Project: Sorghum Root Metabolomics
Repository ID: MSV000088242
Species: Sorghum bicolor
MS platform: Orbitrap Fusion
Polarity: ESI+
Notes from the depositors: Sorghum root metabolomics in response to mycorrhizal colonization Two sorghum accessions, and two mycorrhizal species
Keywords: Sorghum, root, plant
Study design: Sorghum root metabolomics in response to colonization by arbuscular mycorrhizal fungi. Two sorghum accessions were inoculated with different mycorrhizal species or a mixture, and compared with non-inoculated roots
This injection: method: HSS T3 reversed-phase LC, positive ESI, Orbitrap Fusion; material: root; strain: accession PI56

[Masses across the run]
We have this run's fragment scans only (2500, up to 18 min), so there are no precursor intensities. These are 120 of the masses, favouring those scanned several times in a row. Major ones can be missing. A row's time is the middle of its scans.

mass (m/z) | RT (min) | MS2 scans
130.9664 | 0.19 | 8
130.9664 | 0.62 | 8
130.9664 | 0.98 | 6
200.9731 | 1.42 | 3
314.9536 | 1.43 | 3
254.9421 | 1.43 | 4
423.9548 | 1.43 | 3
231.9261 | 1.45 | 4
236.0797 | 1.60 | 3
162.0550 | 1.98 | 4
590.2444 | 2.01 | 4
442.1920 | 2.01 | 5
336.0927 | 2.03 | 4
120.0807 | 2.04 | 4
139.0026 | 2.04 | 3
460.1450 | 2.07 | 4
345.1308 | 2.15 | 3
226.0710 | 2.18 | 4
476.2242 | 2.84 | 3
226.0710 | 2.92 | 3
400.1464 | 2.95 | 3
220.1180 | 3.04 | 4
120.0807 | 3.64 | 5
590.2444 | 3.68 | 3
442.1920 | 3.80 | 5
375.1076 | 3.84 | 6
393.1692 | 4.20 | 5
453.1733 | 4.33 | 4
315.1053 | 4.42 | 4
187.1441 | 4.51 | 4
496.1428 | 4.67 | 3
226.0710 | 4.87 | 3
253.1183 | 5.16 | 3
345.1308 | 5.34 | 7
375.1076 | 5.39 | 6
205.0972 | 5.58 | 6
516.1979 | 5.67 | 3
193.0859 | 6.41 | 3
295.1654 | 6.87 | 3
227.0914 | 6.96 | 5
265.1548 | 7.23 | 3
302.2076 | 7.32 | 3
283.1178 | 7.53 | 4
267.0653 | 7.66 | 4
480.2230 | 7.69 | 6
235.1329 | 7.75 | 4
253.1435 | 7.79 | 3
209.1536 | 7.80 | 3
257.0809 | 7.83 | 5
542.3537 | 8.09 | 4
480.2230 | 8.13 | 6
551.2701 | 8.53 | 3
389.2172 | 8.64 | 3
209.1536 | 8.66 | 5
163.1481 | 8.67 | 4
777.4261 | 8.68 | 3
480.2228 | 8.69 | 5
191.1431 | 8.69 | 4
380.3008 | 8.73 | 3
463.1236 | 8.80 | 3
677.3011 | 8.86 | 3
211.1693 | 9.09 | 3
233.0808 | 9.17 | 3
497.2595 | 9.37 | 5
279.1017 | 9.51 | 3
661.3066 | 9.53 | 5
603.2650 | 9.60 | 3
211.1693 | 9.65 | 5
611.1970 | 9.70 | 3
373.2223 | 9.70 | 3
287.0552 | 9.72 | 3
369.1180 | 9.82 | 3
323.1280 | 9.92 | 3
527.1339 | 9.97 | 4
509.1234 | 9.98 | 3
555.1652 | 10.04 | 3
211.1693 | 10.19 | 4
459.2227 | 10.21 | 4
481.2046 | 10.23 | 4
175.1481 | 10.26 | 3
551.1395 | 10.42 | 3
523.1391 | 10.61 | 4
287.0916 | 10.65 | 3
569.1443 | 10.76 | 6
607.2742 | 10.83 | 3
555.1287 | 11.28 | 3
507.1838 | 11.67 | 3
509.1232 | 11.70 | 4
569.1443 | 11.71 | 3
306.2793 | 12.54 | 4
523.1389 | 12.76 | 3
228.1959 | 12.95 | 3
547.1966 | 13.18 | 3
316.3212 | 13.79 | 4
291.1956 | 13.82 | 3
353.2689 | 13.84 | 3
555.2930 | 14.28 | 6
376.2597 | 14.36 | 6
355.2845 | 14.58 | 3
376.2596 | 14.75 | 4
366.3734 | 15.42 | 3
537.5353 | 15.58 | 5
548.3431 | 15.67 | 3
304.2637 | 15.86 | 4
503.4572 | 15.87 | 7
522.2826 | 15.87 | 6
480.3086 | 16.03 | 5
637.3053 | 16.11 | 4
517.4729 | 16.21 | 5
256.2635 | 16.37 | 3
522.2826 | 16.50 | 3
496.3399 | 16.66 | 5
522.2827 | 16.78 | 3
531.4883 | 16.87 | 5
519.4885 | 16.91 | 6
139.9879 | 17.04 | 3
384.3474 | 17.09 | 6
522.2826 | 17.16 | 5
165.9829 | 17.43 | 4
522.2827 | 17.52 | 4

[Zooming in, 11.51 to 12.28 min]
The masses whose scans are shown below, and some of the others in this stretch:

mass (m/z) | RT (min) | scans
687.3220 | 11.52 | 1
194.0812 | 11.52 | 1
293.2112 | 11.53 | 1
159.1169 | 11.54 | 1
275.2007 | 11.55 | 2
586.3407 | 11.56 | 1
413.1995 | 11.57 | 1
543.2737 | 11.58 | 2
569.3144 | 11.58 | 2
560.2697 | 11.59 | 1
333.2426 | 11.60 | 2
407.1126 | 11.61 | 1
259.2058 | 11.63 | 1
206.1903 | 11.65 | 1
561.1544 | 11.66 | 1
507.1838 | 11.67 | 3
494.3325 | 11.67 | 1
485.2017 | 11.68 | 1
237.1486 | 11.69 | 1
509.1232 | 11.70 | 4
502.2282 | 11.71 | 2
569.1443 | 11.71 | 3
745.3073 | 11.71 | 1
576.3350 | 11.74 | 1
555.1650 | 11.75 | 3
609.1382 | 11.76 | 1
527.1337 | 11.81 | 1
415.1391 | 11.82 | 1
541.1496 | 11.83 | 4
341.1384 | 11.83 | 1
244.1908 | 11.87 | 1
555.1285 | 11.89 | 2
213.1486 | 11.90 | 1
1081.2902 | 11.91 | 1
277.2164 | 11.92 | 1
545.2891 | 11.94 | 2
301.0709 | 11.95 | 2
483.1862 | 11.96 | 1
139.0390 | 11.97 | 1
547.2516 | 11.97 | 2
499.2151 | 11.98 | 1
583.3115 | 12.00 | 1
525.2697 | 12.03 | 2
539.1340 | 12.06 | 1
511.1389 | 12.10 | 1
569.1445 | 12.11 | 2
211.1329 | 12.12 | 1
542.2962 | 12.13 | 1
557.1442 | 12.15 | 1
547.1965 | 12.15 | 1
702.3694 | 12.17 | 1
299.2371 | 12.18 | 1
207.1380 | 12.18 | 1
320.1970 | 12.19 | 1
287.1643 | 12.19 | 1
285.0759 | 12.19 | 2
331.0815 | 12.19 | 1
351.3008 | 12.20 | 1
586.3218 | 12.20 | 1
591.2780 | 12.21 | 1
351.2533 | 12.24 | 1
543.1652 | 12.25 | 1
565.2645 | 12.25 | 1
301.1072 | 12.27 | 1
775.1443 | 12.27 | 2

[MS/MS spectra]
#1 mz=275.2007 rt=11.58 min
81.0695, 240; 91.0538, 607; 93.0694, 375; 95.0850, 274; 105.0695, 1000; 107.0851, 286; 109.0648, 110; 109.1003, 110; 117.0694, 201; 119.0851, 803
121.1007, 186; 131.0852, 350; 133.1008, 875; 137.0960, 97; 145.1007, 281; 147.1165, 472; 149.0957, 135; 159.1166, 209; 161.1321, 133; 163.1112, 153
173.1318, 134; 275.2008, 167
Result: Composition C18H27O2+; not identified further. Class: Fatty Acyls.
Peak formulas, by exact mass: 81.0695 C6H9+ | 91.0538 C7H7+ | 93.0694 C7H9+ | 95.0850 C7H11+ | 105.0695 C8H9+ | 107.0851 C8H11+ | 109.0648 C7H9O+ | 109.1003 C8H13+ | 117.0694 C9H9+ | 119.0851 C9H11+ | 121.1007 C9H13+ | 131.0852 C10H11+ | 133.1008 C10H13+ | 137.0960 C9H13O+ | 145.1007 C11H13+ | 147.1165 C11H15+ | 149.0957 C10H13O+ | 159.1166 C12H15+ | 161.1321 C12H17+ | 163.1112 C11H15O+ | 173.1318 C13H17+ | 275.2008 C18H27O2+ precursor

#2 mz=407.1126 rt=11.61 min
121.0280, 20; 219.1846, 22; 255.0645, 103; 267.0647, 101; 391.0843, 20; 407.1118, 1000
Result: Candidate ion formulas, none certain: C23H19O7+ 0.75. If right, neutral C23H18O7, [M+H]+. If C23H19O7+: assigned ions: 267.0647 C16H11O4+, 255.0645 C15H11O4+, 121.0280 C7H5O2+.

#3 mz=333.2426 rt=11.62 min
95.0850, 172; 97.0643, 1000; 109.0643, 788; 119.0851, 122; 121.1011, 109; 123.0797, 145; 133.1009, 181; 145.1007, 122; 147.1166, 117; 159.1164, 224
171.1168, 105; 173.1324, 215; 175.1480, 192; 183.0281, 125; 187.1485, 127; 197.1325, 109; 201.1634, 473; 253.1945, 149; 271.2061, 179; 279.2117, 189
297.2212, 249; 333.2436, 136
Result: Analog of 21-hydroxyprogesterone64-85-7 (CC12CCC(=O)C=C1CCC1C2CCC2(C)C(C(=O)CO)CCC12); mass difference +2.0157, +H2. Formula C21H32O3, [M+H]+. Treat the relationship as a lead only.
Peak formulas, by exact mass: 95.0850 C7H11+ | 97.0643 C6H9O+ | 109.0643 C7H9O+ | 119.0851 C9H11+ | 121.1011 C9H13+ | 123.0797 C8H11O+ | 133.1009 C10H13+ | 145.1007 C11H13+ | 147.1166 C11H15+ | 159.1164 C12H15+ | 171.1168 C13H15+ | 173.1324 C13H17+ | 175.1480 C13H19+ | 187.1485 C14H19+ | 201.1634 C15H21+ | 253.1945 C19H25+ | 297.2212 C21H29O+ (loss of 2 H2O) | 333.2436 C21H33O3+ precursor

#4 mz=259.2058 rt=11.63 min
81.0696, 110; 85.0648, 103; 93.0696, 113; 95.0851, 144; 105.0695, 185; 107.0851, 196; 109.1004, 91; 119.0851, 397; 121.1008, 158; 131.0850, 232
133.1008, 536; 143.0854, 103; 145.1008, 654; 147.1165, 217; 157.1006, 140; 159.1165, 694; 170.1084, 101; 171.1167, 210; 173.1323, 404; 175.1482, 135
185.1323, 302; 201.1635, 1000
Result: Composition C18H27O+; not identified further.
Peak formulas, by exact mass: 81.0696 C6H9+ | 85.0648 C5H9O+ | 93.0696 C7H9+ | 95.0851 C7H11+ | 105.0695 C8H9+ | 107.0851 C8H11+ | 109.1004 C8H13+ | 119.0851 C9H11+ | 121.1008 C9H13+ | 131.0850 C10H11+ | 133.1008 C10H13+ | 143.0854 C11H11+ | 145.1008 C11H13+ | 147.1165 C11H15+ | 157.1006 C12H13+ | 159.1165 C12H15+ | 170.1084 C13H14+• | 171.1167 C13H15+ (loss of C5H12O) | 173.1323 C13H17+ (loss of C5H10O) | 175.1482 C13H19+ (loss of C5H8O) | 185.1323 C14H17+ (loss of C4H10O) | 201.1635 C15H21+ (loss of C3H6O)

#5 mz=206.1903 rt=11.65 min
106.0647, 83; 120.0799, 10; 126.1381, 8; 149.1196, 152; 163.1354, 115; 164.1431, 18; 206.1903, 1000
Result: Likely formula C14H23N ([M+H]+, ion C14H24N+).
Peak formulas, by exact mass: 106.0647 C7H8N+ | 120.0799 C8H10N+ (loss of C6H14) | 149.1196 C10H15N+• | 163.1354 C11H17N+• | 164.1431 C11H18N+ (loss of C3H6) | 206.1903 C14H24N+ precursor

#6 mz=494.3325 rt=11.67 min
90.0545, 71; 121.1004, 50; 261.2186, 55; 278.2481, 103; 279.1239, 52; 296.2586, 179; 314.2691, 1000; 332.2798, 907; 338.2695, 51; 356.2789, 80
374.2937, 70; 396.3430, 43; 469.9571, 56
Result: Composition C24H48NO9+; not identified further.

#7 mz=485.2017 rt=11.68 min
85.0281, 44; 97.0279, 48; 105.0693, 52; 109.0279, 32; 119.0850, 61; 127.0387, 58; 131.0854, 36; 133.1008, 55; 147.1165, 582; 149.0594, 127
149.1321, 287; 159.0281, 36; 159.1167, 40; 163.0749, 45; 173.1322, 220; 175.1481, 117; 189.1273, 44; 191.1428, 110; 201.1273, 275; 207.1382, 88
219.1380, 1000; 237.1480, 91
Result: Composition C23H33O11+; not identified further.
Peak formulas, by exact mass: 85.0281 C4H5O2+ | 97.0279 C5H5O2+ | 105.0693 C8H9+ | 119.0850 C9H11+ | 127.0387 C6H7O3+ | 133.1008 C10H13+ | 147.1165 C11H15+ | 149.0594 C9H9O2+ | 149.1321 C11H17+ | 163.0749 C10H11O2+ | 173.1322 C13H17+ | 175.1481 C13H19+ | 189.1273 C13H17O+ | 191.1428 C13H19O+ | 201.1273 C14H17O+ | 207.1382 C13H19O2+ | 219.1380 C14H19O2+ | 237.1480 C14H21O3+

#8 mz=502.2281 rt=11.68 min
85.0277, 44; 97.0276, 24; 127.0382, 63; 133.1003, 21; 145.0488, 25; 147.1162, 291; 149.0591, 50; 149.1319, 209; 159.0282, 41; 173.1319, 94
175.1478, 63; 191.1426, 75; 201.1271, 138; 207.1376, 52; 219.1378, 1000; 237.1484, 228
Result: Likely formula C23H32O11 ([M+NH4]+, ion C23H36NO11+).
Peak formulas, by exact mass: 85.0277 C4H5O2+ | 127.0382 C6H7O3+ | 147.1162 C11H15+ | 149.0591 C9H9O2+ | 149.1319 C11H17+ | 159.0282 C6H7O5+ | 173.1319 C13H17+ | 175.1478 C13H19+ | 191.1426 C13H19O+ | 201.1271 C14H17O+ | 207.1376 C13H19O2+ | 219.1378 C14H19O2+ | 237.1484 C14H21O3+

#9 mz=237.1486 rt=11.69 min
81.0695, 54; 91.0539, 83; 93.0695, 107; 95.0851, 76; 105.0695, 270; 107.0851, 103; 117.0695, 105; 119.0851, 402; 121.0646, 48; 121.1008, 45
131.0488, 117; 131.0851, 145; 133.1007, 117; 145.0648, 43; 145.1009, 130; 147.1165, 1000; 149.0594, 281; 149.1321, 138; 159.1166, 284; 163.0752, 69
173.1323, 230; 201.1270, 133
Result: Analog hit: 3-methylidene-4-[(E)-3-methyl-4-(4-methyl-5-oxooxolan-2-yl)but-2-enyl]oxolan-2-one | C=C1C(=O)OCC1CC=C(C)CC1CC(C)C(=O)O1 | [M+H]+ | delta -27.9949 | -CO. Ion C14H21O3+, neutral C14H20O3. Treat the relationship as a lead only.
Peak formulas, by exact mass: 81.0695 C6H9+ | 91.0539 C7H7+ | 93.0695 C7H9+ | 95.0851 C7H11+ | 105.0695 C8H9+ | 107.0851 C8H11+ | 117.0695 C9H9+ | 119.0851 C9H11+ | 121.0646 C8H9O+ | 121.1008 C9H13+ | 131.0851 C10H11+ | 133.1007 C10H13+ | 145.1009 C11H13+ (loss of C3H8O3) | 147.1165 C11H15+ (loss of C3H6O3) | 149.0594 C9H9O2+ (loss of C5H12O) | 159.1166 C12H15+ (loss of C2H6O3) | 163.0752 C10H11O2+ (loss of C4H10O) | 173.1323 C13H17+ (loss of CH2O2 + H2O) | 201.1270 C14H17O+ (loss of 2 H2O)

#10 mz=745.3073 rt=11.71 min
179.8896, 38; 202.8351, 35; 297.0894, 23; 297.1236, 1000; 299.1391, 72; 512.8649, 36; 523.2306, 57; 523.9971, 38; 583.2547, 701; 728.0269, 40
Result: Ion formula probably C39H45N4O11+.

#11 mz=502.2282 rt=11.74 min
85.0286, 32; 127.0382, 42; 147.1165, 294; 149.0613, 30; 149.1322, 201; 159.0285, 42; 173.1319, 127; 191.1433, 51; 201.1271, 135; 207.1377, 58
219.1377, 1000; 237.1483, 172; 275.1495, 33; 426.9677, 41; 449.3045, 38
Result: Likely formula C23H32O11 ([M+NH4]+, ion C23H36NO11+).
Peak formulas, by exact mass: 127.0382 C6H7O3+ | 147.1165 C11H15+ | 149.1322 C11H17+ | 159.0285 C6H7O5+ | 173.1319 C13H17+ | 191.1433 C13H19O+ | 201.1271 C14H17O+ | 207.1377 C13H19O2+ | 219.1377 C14H19O2+ | 237.1483 C14H21O3+

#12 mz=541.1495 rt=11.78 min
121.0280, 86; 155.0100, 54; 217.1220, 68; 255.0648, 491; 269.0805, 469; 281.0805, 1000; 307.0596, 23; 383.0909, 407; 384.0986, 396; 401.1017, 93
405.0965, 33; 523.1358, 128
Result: C31H25O9+ fits the precursor's mass; [M+H]+ of C31H24O9. Structure not assigned.
Peak formulas, by exact mass: 121.0280 C7H5O2+ | 255.0648 C15H11O4+ | 269.0805 C16H13O4+ | 281.0805 C17H13O4+ | 383.0909 C24H15O5+ | 384.0986 C24H16O5+• | 401.1017 C24H17O6+ | 523.1358 C31H23O8+ (loss of H2O)

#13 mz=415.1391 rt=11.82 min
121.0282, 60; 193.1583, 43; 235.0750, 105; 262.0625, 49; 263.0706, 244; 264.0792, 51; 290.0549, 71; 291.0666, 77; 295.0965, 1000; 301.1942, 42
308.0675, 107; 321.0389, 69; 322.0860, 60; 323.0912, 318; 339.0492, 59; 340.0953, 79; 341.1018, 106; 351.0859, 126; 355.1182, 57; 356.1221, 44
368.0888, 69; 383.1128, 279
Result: Likely formula C22H22O8 ([M+H]+, ion C22H23O8+).
Possible structures for C22H22O8 [M+H]+ (probability): COC(=O)C=Cc1cc(OC)c2c(c1)C(C(=O)OC)C(c1ccc(O)c(OC)c1)O2 (35%) | COC(=O)C1=Cc2cc(OC)c(O)cc2C(c2ccc(O)c(OC)c2)C1C(=O)OC (8%) | COC(=O)C=Cc1cc(OC)c2c(c1)C(C(=O)OC)C(c1ccc(OC)cc1O)O2 (4%) | COC(=O)C=Cc1cc(O)c2c(c1)C(C(=O)OC)C(c1ccc(OC)c(OC)c1)O2 (4%) | none of these (49%)
Peak formulas, by exact mass: 121.0282 C7H5O2+ | 235.0750 C16H11O2+ | 295.0965 C18H15O4+ | 308.0675 C18H12O5+• | 323.0912 C19H15O5+ (loss of C3H8O3) | 341.1018 C19H17O6+ (loss of C3H6O2) | 351.0859 C20H15O6+

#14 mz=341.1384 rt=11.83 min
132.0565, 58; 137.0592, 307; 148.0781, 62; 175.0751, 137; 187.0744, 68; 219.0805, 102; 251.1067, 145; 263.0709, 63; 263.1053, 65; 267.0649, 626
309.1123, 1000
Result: Likely formula C20H20O5 ([M+H]+, ion C20H21O5+).
Peak formulas, by exact mass: 137.0592 C8H9O2+ | 175.0751 C11H11O2+ | 187.0744 C12H11O2+ | 219.0805 C16H11O+ | 251.1067 C17H15O2+ (loss of C3H6O3) | 263.1053 C18H15O2+ (loss of C2H6O3) | 267.0649 C16H11O4+ (loss of C4H10O)

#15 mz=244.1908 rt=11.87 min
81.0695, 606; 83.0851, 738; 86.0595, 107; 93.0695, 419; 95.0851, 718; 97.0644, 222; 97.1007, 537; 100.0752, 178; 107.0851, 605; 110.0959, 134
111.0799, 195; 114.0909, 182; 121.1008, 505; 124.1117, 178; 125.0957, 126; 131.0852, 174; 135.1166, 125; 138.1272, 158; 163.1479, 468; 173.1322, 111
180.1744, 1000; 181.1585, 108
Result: Composition C13H26NO3+; not identified further. Class: Fatty Acyls.
Peak formulas, by exact mass: 81.0695 C6H9+ | 83.0851 C6H11+ | 86.0595 C4H8NO+ | 93.0695 C7H9+ | 95.0851 C7H11+ | 97.0644 C6H9O+ | 97.1007 C7H13+ | 100.0752 C5H10NO+ | 107.0851 C8H11+ | 110.0959 C7H12N+ | 111.0799 C7H11O+ | 114.0909 C6H12NO+ | 121.1008 C9H13+ | 124.1117 C8H14N+ | 125.0957 C8H13O+ | 131.0852 C10H11+ | 135.1166 C10H15+ | 138.1272 C9H16N+ | 163.1479 C12H19+ | 173.1322 C13H17+ | 180.1744 C12H22N+ (loss of CH2O2 + H2O) | 181.1585 C12H21O+ (loss of CH5NO2)

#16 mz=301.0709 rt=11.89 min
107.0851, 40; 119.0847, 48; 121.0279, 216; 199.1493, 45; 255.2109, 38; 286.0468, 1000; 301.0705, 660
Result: Composition C16H13O6+; not identified further. Class: Flavonoids.
Peak formulas, by exact mass: 121.0279 C7H5O2+ | 286.0468 C15H10O6+• | 301.0705 C16H13O6+ precursor

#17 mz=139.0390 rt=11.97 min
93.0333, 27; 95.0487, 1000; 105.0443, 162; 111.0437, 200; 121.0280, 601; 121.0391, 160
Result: Likely formula C7H6O3 ([M+H]+, ion C7H7O3+). Class: Benzene and substituted derivatives.
Possible structures for C7H6O3 [M+H]+ (probability): 4-Hydroxybenzoic acid, O=C(O)c1ccc(O)cc1 (23%) | 3-hydroxybenzoic acid, O=C(O)c1cccc(O)c1 (12%) | Salicylic acid, O=C(O)c1ccccc1O (3%) | none of these (62%)
Peak formulas, by exact mass: 95.0487 C6H7O+ (loss of CO2) | 111.0437 C6H7O2+ (loss of CO) | 121.0280 C7H5O2+ (loss of H2O)

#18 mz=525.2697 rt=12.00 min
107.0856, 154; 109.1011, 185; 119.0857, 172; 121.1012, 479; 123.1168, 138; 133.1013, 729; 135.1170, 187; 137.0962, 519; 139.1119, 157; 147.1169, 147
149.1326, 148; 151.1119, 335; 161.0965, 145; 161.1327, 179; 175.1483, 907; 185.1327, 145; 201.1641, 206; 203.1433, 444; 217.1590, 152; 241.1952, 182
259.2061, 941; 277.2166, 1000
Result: Composition C27H41O10+; not identified further.
Peak formulas, by exact mass: 107.0856 C8H11+ | 109.1011 C8H13+ | 119.0857 C9H11+ | 121.1012 C9H13+ | 123.1168 C9H15+ | 133.1013 C10H13+ | 135.1170 C10H15+ | 137.0962 C9H13O+ | 139.1119 C9H15O+ | 147.1169 C11H15+ | 149.1326 C11H17+ | 151.1119 C10H15O+ | 161.0965 C11H13O+ | 161.1327 C12H17+ | 175.1483 C13H19+ | 185.1327 C14H17+ | 201.1641 C15H21+ | 203.1433 C14H19O+ | 217.1590 C15H21O+ | 241.1952 C18H25+

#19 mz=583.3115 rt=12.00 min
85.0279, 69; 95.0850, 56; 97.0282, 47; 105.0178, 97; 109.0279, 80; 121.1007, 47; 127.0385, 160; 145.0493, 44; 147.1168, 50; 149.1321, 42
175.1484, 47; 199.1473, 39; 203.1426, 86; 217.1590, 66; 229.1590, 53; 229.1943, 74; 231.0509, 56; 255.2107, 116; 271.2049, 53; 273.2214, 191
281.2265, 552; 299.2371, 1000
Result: Likely formula C30H46O11 ([M+H]+, ion C30H47O11+). Class: Steroids and steroid derivatives.
Peak formulas, by exact mass: 85.0279 C4H5O2+ | 95.0850 C7H11+ | 97.0282 C5H5O2+ | 105.0178 C3H5O4+ | 109.0279 C6H5O2+ | 121.1007 C9H13+ | 127.0385 C6H7O3+ | 145.0493 C6H9O4+ | 147.1168 C11H15+ | 149.1321 C11H17+ | 175.1484 C13H19+ | 203.1426 C14H19O+ | 217.1590 C15H21O+ | 229.1590 C16H21O+ | 229.1943 C17H25+ | 255.2107 C19H27+ | 271.2049 C19H27O+ | 273.2214 C19H29O+ | 281.2265 C21H29+

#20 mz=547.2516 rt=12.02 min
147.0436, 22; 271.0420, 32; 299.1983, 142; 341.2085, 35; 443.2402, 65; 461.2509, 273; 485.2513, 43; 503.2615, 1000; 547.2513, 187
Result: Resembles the [M+Na]+ spectrum of a known compound (C=C1CCC2C(C)(COC3OC(COC(=O)CC(=O)O)C(O)C(O)C3O)CCCC2(C)C1CCC1=CCOC1=O, m/z 589.2619); the precursor differs by -C2H2O. Formula C27H40O10, [M+Na]+. The formula is firmer than the structure.
Peak formulas, by exact mass: 271.0420 C9H12NaO8+ | 299.1983 C18H28NaO2+ | 341.2085 C20H30NaO3+ | 503.2615 C26H40NaO8+ (loss of CO2) | 547.2513 C27H40NaO10+ precursor

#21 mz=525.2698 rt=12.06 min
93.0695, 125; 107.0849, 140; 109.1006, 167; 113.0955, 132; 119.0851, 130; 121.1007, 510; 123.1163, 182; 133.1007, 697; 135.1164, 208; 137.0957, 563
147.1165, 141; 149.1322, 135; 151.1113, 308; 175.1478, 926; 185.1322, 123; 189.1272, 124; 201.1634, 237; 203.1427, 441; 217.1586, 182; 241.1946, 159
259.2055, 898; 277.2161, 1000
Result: Comes out with scan 20, and the two masses fit one molecule, C27H40O10, as [M+Na]+ there and [M+H]+ here. That would make the ion C27H41O10+.
Peak formulas, by exact mass: 93.0695 C7H9+ | 107.0849 C8H11+ | 109.1006 C8H13+ | 113.0955 C7H13O+ | 119.0851 C9H11+ | 121.1007 C9H13+ | 123.1163 C9H15+ | 133.1007 C10H13+ | 135.1164 C10H15+ | 137.0957 C9H13O+ | 147.1165 C11H15+ | 149.1322 C11H17+ | 151.1113 C10H15O+ | 175.1478 C13H19+ | 185.1322 C14H17+ | 189.1272 C13H17O+ | 201.1634 C15H21+ | 203.1427 C14H19O+ | 217.1586 C15H21O+ | 241.1946 C18H25+ | 259.2055 C18H27O+ | 277.2161 C18H29O2+

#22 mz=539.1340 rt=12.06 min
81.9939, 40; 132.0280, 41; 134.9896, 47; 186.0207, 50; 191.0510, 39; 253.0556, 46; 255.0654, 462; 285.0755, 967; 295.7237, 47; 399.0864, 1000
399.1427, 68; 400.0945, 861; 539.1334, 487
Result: Ion formula probably C31H23O9+. Another ion of the same compound would help confirm this.

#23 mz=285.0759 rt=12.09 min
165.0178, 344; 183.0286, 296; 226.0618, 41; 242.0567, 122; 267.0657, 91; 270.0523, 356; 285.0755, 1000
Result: Composition C16H13O5+; not identified further.
Peak formulas, by exact mass: 165.0178 C8H5O4+ | 183.0286 C8H7O5+ | 226.0618 C14H10O3+• | 242.0567 C14H10O4+• | 270.0523 C15H10O5+• | 285.0755 C16H13O5+ precursor

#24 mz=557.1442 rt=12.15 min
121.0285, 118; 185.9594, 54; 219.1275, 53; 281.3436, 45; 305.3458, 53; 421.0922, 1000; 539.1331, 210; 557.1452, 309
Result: Ion formula probably C31H25O10+.

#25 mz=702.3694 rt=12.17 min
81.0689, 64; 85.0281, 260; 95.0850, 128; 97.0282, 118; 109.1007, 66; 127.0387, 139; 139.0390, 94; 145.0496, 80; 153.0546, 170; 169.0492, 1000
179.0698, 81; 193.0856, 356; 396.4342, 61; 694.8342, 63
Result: Candidate ion formulas, none certain: C34H56NO14+ 0.68. If right, neutral C34H52O14, [M+NH4]+. If C34H56NO14+: fragments: 193.0856 C11H13O3+, 179.0698 C10H11O3+, 169.0492 C8H9O4+, 153.0546 C8H9O3+, 145.0496 C6H9O4+, 139.0390 C7H7O3+, 127.0387 C6H7O3+, 109.1007 C8H13+, 97.0282 C5H5O2+, 95.0850 C7H11+, 85.0281 C4H5O2+, 81.0689 C6H9+.

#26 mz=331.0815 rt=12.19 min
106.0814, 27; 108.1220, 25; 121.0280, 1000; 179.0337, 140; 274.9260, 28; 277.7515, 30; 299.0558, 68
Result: Composition C17H15O7+; not identified further.
Peak formulas, by exact mass: 121.0280 C7H5O2+ | 179.0337 C9H7O4+

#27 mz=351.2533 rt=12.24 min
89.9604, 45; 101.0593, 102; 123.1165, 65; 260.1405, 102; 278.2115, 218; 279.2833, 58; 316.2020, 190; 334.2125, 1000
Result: Ion formula probably C21H35O4+.

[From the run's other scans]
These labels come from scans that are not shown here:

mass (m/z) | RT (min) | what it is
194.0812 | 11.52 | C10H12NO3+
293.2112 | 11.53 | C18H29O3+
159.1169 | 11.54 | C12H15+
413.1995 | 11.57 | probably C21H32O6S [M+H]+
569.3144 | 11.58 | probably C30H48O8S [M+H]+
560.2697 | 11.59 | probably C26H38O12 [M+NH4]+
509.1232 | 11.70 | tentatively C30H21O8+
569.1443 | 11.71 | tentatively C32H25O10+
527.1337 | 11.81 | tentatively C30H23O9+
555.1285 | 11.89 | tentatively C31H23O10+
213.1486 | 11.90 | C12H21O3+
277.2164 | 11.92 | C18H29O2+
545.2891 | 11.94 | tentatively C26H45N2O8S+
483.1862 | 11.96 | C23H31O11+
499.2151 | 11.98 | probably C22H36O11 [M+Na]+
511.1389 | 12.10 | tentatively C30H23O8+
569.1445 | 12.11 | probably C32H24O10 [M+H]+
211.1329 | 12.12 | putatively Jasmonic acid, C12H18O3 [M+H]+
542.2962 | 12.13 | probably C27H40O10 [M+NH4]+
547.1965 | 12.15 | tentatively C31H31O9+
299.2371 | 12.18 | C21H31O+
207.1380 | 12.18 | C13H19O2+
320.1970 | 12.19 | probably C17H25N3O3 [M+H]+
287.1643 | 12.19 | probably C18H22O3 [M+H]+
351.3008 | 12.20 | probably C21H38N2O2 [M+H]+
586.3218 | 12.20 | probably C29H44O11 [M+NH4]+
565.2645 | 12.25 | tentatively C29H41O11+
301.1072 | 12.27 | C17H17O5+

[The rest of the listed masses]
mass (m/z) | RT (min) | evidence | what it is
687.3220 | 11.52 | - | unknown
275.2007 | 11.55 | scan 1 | C18H27O2+
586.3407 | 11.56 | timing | probably [M+NH4]+ of the molecule that gives 569.3144 (C30H48O8S)
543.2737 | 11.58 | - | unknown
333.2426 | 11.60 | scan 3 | probably C21H32O3 [M+H]+
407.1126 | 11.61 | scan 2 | unknown
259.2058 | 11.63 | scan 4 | C18H27O+
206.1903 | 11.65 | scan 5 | probably C14H23N [M+H]+
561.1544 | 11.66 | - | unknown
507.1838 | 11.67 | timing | probably [M+Na]+ of the molecule that gives 502.2282 (C23H32O11)
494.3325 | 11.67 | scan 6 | probably C24H48NO9+
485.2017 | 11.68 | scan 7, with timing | probably [M+H]+ of the molecule that gives 502.2282 (C23H32O11)
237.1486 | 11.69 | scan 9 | probably C14H20O3 [M+H]+
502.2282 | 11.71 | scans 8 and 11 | probably C23H32O11 [M+NH4]+
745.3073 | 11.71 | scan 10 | tentatively C39H45N4O11+
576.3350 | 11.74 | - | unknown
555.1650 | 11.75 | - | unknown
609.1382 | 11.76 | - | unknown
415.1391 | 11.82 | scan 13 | probably C22H22O8 [M+H]+
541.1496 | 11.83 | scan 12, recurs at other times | probably C31H24O9 [M+H]+ (perhaps background, or a peak's tail)
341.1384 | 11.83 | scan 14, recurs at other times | probably C20H20O5 [M+H]+ (perhaps background, or a peak's tail)
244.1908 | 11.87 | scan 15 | C13H26NO3+
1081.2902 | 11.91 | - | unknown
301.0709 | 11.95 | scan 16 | C16H13O6+
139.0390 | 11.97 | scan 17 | probably C7H6O3 [M+H]+
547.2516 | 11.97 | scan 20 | probably C27H40O10 [M+Na]+
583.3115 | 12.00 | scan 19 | probably C30H46O11 [M+H]+
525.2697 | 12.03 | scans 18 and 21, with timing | probably [M+H]+ of the molecule that gives 547.2516 (C27H40O10)
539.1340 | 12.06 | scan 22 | tentatively C31H23O9+
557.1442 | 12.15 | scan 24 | tentatively C31H25O10+
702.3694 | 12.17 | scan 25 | unknown
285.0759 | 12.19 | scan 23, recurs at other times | C16H13O5+ (perhaps background, or a peak's tail)
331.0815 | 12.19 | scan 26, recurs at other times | C17H15O7+ (perhaps background, or a peak's tail)
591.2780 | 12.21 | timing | probably [M+Na]+ of the molecule that gives 586.3218 (C29H44O11)
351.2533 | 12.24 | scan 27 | tentatively C21H35O4+
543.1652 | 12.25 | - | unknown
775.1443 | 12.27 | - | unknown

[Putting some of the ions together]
- At 11.58 min, 2 masses probably come from one molecule, C30H48O8S: 569.3144 [M+H]+ and 586.3407 [M+NH4]+.
- At 11.71 min, 3 masses probably come from one molecule, C23H32O11: 502.2282 [M+NH4]+, 485.2017 [M+H]+ and 507.1838 [M+Na]+.
- At 11.97 min, 2 masses probably come from one molecule, C27H40O10: 547.2516 [M+Na]+ and 525.2697 [M+H]+.
- At 12.20 min, 2 masses probably come from one molecule, C29H44O11: 586.3218 [M+NH4]+ and 591.2780 [M+Na]+.